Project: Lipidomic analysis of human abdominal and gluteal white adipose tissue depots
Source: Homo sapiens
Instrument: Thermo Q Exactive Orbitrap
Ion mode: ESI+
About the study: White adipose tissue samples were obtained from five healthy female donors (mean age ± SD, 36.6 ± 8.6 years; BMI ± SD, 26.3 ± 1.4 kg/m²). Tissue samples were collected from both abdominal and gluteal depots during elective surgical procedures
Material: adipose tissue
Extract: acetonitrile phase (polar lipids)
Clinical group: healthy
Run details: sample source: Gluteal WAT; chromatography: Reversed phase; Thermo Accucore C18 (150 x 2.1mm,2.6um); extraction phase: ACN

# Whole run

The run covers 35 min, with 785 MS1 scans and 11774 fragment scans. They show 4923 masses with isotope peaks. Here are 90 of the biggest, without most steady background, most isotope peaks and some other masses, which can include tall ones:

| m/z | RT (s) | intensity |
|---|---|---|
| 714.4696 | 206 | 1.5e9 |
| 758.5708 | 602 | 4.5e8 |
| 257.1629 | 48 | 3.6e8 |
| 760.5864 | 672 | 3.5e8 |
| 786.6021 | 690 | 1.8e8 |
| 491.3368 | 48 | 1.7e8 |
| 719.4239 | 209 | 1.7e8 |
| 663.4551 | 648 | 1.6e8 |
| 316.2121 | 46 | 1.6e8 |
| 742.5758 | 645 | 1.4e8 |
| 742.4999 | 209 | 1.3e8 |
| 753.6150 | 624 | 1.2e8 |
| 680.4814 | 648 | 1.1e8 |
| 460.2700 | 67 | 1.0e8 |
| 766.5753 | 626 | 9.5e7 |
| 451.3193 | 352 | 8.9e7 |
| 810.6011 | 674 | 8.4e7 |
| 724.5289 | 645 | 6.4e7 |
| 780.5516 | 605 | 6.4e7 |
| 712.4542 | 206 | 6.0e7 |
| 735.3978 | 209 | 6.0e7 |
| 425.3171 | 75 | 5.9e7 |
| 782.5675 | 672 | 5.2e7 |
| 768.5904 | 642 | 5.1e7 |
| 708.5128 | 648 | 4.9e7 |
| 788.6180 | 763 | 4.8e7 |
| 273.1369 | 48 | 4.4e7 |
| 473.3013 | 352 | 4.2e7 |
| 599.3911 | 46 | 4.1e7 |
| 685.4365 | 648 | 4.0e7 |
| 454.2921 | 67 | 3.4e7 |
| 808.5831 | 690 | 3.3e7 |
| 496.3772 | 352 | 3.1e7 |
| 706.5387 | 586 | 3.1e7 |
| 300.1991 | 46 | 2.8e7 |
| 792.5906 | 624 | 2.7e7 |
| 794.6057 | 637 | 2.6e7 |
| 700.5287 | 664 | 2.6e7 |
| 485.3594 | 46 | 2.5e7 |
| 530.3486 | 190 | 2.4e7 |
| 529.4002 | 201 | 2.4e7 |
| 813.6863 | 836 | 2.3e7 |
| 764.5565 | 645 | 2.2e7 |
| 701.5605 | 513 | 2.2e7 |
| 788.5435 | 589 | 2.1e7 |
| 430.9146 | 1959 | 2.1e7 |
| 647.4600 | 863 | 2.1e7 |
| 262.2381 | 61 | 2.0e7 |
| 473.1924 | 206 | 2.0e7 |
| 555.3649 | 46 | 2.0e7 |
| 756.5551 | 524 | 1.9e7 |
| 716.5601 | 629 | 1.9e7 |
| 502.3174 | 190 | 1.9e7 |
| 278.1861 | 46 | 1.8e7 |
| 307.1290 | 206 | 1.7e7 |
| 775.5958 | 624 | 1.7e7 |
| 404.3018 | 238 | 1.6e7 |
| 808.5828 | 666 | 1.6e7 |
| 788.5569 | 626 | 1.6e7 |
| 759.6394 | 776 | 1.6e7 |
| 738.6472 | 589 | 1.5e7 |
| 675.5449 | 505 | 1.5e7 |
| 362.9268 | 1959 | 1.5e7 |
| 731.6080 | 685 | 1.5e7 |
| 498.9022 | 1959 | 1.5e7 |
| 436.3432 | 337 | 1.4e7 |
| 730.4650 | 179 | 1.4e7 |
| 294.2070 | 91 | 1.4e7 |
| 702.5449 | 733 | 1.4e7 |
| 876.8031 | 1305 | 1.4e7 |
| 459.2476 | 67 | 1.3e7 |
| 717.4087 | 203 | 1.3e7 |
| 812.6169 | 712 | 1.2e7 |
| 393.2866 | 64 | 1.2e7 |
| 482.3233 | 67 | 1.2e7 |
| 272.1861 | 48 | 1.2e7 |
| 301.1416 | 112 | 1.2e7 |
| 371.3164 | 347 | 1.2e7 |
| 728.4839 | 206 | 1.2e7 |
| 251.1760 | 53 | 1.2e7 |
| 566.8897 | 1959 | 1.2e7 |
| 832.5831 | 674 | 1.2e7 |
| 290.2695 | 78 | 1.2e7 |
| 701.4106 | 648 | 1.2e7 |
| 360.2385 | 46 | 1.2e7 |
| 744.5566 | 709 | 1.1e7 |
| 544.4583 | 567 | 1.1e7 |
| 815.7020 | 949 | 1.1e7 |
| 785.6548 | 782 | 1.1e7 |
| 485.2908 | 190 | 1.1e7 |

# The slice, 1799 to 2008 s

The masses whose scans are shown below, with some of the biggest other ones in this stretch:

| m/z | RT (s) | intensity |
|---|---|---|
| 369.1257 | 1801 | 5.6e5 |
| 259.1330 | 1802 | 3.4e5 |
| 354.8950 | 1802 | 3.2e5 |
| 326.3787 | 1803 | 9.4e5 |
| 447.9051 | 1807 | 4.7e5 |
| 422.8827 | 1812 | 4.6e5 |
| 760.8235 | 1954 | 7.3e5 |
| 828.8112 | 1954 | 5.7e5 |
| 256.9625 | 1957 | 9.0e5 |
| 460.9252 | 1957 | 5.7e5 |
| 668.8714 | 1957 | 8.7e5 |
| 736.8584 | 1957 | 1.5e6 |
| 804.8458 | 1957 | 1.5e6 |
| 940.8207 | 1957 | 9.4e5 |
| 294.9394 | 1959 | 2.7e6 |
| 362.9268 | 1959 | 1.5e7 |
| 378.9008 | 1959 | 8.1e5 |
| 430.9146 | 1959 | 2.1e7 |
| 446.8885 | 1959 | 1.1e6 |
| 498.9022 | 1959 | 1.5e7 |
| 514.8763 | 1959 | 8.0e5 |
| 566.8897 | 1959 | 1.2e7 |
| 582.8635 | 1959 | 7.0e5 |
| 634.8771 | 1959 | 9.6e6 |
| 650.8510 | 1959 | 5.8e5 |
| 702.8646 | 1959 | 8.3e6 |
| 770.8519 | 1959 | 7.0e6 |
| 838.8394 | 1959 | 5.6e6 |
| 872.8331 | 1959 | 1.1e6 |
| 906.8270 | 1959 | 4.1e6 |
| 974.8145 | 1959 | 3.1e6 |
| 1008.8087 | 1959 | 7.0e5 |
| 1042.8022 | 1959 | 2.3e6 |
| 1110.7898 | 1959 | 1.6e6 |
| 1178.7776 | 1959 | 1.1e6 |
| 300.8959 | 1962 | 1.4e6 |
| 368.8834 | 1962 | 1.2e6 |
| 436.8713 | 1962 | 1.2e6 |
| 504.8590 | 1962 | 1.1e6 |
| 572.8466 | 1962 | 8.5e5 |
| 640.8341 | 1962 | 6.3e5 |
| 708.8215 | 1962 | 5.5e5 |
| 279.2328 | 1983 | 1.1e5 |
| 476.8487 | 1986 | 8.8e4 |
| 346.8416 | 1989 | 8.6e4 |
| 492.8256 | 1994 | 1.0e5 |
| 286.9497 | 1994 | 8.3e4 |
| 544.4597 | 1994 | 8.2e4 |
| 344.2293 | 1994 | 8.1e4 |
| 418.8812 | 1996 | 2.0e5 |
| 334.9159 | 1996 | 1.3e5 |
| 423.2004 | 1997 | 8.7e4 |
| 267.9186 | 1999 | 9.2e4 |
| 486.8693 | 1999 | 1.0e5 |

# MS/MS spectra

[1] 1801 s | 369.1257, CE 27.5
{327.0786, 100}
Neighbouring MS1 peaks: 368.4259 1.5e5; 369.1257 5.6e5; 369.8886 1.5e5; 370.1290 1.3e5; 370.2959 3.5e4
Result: [M+H]+ of C21H21O4P; best candidate, uncertain: 2-Isopropylphenyl diphenyl phosphate, CC(C)c1ccccc1OP(=O)(Oc1ccccc1)Oc1ccccc1. Likely class: Organic phosphoric acids and derivatives.
Possible structures for C21H21O4P [M+H]+ (probability):
  2-Isopropylphenyl diphenyl phosphate, CC(C)c1ccccc1OP(=O)(Oc1ccccc1)Oc1ccccc1, p=0.57
  diphenyl (4-propan-2-ylphenyl) phosphate, CC(C)c1ccc(OP(=O)(Oc2ccccc2)Oc2ccccc2)cc1, p=0.16
  not listed, p=0.27

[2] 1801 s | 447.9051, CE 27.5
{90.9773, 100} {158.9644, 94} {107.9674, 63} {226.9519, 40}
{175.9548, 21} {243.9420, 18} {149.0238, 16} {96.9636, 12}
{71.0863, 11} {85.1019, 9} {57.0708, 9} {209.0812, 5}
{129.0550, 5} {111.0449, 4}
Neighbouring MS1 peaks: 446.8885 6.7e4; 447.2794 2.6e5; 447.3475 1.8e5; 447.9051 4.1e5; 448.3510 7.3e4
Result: Reads as inorganic or metal-containing ion.

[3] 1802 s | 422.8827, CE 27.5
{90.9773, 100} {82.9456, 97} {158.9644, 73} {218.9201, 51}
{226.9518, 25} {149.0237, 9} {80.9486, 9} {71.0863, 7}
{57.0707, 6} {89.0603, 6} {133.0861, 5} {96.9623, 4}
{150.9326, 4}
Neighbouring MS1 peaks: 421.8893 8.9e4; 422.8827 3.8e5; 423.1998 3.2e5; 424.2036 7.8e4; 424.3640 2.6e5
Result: Reads as inorganic or metal-containing ion.

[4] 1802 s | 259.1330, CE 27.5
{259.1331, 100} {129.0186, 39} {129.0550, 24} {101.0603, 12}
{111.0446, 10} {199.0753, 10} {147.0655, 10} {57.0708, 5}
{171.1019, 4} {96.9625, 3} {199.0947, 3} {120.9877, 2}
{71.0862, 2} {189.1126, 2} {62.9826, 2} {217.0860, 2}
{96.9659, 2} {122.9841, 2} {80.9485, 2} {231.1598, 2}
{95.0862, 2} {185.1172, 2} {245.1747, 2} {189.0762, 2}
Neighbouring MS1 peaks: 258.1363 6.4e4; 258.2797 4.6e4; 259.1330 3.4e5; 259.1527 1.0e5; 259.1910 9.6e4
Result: Probably not a sample metabolite as such: magnesium adduct ion, MgC10H23N2O2S+.

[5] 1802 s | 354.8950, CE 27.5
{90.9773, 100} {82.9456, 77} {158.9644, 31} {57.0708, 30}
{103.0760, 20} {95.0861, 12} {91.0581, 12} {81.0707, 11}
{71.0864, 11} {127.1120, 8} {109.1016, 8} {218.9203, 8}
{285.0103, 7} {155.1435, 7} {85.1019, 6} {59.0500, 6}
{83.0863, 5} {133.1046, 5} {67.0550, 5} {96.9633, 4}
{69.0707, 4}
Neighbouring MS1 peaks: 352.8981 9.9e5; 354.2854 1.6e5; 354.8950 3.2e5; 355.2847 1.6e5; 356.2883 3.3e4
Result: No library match. Formula: undetermined. Small ions: 127.1120 C8H15O+, 109.1016 C8H13+, 103.0760 C5H11O2+, 95.0861 C7H11+, 85.1019 C6H13+.

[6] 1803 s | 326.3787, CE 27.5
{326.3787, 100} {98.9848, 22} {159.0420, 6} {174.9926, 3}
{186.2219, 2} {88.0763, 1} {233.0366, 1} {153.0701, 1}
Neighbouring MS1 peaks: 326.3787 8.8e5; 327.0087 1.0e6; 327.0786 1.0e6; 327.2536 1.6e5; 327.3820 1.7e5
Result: Ion formula probably C22H48N+.

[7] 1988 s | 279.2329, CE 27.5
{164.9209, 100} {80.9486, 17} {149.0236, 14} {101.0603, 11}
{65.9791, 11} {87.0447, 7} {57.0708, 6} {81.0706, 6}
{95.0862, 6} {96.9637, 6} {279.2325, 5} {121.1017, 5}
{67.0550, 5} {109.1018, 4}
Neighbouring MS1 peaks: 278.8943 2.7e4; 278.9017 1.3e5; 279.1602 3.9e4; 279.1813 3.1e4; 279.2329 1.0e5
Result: Ion formula probably C18H31O2+. Much of the strong signal is not assigned to this ion. The spectrum may be mixed.

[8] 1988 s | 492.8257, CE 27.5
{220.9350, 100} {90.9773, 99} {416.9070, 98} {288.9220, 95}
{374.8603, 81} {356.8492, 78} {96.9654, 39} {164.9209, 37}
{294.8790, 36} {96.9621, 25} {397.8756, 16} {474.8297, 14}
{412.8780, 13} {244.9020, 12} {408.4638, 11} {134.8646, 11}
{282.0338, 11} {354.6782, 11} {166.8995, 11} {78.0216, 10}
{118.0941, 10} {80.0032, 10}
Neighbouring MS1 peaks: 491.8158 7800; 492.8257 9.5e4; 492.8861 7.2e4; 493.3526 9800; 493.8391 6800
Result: Reads as inorganic or metal-containing ion.

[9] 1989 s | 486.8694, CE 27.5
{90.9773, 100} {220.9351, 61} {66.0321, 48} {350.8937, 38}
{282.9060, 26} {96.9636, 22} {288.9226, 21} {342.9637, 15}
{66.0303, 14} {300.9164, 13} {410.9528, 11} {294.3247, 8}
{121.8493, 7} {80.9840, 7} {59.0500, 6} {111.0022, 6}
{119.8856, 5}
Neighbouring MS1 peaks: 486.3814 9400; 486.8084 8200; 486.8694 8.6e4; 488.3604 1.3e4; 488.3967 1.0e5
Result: Reads as inorganic or metal-containing ion.

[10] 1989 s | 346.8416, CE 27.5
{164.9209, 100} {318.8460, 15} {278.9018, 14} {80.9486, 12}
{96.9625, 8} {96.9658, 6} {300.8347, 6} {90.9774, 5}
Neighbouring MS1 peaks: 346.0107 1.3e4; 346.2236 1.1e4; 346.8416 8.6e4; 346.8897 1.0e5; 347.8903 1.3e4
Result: Reads as inorganic or metal-containing ion. The spectrum may be mixed.

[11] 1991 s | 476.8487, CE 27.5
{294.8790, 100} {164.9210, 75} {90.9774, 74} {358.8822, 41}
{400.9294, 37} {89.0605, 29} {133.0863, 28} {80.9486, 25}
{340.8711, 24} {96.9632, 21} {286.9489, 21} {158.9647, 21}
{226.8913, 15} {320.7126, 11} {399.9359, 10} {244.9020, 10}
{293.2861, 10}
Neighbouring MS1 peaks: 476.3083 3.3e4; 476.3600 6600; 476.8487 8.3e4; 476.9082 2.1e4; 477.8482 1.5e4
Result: Reads as inorganic or metal-containing ion.

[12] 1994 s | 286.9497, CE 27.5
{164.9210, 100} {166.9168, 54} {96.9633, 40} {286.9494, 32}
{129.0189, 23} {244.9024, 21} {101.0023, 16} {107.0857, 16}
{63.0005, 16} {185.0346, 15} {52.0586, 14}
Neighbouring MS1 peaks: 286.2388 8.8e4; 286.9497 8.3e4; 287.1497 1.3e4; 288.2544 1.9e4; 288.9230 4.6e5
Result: Reads as inorganic or metal-containing ion. The spectrum may be mixed.

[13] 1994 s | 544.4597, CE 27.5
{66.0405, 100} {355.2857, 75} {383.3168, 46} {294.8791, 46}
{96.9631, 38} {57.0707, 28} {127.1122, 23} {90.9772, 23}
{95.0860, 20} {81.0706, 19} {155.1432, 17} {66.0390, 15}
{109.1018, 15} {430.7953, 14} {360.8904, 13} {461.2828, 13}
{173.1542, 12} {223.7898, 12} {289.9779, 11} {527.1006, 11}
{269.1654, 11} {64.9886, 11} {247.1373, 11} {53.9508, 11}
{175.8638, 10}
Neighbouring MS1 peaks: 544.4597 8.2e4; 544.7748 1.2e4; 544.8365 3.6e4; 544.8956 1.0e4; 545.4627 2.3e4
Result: Ion formula C31H62NO6+; adduct and structure open. This scan alone may not settle the call. Much of the strong signal is not assigned to this ion.

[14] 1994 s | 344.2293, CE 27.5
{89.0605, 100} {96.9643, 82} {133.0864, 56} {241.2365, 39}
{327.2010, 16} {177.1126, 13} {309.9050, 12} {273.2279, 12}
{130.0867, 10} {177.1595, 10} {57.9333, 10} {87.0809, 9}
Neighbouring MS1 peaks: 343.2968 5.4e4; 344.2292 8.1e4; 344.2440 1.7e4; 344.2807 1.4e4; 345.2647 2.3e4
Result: Likely heptaethylene glycol, OCCOCCOCCOCCOCCOCCOCCO (C14H30O8, [M+NH4]+). This scan alone may not settle the call.
Possible structures for C14H30O8 [M+NH4]+ (probability):
  heptaethylene glycol, OCCOCCOCCOCCOCCOCCOCCO, p=0.73
  not listed, p=0.27

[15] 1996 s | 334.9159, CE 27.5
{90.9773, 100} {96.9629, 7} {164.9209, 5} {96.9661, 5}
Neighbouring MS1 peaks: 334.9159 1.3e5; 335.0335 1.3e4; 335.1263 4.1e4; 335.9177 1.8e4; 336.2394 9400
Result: Reads as inorganic or metal-containing ion.

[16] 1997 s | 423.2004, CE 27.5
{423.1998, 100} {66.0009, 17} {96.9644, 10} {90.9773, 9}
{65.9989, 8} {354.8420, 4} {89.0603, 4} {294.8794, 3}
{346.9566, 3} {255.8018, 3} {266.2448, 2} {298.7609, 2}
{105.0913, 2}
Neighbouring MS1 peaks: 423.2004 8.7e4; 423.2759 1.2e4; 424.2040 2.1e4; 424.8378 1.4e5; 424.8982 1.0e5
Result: Ion formula C20H32NaO8+; adduct and structure open. This ion alone may not settle the call.

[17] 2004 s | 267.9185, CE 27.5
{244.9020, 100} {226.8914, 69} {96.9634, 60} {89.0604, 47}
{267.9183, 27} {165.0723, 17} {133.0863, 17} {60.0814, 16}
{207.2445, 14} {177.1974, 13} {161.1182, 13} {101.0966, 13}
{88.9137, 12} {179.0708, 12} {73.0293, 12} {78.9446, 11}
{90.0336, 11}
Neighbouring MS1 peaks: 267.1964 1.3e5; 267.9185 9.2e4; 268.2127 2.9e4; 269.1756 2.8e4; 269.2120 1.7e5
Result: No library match. Formula: undetermined. Small ions: 60.0814 C3H10N+. The spectrum may be mixed.

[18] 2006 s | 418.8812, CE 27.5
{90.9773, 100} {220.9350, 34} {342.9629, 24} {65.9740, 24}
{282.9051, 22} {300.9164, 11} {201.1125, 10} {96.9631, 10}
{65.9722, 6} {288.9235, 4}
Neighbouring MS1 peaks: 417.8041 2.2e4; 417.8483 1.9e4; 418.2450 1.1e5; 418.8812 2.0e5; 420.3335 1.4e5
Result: Reads as inorganic or metal-containing ion.

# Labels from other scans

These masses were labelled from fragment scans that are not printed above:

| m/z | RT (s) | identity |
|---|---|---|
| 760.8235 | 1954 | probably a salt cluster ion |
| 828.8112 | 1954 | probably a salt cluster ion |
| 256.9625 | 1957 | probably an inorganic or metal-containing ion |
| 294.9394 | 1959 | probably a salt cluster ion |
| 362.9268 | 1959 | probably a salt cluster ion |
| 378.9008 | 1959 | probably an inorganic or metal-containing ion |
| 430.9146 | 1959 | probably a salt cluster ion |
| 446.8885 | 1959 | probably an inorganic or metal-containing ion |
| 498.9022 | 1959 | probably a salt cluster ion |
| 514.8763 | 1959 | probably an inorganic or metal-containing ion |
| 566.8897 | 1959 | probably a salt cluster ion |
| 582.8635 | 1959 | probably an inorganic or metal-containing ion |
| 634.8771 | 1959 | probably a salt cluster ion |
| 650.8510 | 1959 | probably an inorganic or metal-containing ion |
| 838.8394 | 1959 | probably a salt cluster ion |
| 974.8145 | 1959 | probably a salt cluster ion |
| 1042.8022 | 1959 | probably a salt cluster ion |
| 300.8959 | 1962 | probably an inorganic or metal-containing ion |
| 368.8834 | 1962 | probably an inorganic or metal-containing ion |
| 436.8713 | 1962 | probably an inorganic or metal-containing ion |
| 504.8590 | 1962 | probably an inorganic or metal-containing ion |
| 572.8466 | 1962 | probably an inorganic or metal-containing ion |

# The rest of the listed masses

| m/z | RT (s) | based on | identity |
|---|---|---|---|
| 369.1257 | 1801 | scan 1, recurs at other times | tentatively 2-Isopropylphenyl diphenyl phosphate, C21H21O4P [M+H]+, usually a lab contaminant (perhaps background, or a peak's tail) |
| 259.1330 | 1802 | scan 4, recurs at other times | probably a magnesium adduct ion (perhaps background, or a peak's tail) |
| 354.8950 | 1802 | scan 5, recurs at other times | unlabelled (perhaps background, or a peak's tail) |
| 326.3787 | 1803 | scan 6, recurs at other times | tentatively C22H48N+ (perhaps background, or a peak's tail) |
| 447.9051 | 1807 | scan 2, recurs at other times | probably an inorganic or metal-containing ion (perhaps background, or a peak's tail) |
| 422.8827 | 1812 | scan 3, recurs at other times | probably an inorganic or metal-containing ion (perhaps background, or a peak's tail) |
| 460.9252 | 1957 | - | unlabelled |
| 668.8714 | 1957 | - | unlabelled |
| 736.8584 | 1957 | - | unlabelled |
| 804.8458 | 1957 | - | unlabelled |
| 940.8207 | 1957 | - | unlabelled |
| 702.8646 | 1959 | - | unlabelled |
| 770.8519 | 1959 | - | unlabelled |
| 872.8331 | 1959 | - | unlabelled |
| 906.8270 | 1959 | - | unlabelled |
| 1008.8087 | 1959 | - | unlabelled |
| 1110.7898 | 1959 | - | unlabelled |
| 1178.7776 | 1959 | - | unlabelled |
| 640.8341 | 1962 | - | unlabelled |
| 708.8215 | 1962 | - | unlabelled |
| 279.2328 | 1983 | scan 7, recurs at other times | tentatively C18H31O2+ (the spectrum may be mixed) (perhaps background, or a peak's tail) |
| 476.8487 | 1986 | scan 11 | probably an inorganic or metal-containing ion |
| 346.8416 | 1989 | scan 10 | probably an inorganic or metal-containing ion |
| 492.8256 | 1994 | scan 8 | probably an inorganic or metal-containing ion |
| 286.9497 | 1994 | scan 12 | probably an inorganic or metal-containing ion |
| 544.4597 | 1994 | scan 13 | probably C31H62NO6+ (the spectrum may be mixed) |
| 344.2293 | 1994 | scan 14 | likely heptaethylene glycol, C14H30O8 [M+NH4]+, usually a lab contaminant |
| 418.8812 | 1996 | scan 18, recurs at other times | probably an inorganic or metal-containing ion (perhaps background, or a peak's tail) |
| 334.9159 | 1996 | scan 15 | probably an inorganic or metal-containing ion |
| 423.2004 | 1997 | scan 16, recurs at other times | probably C20H32NaO8+ (perhaps background, or a peak's tail) |
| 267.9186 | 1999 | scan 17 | unlabelled |
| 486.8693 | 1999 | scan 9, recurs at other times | probably an inorganic or metal-containing ion (perhaps background, or a peak's tail) |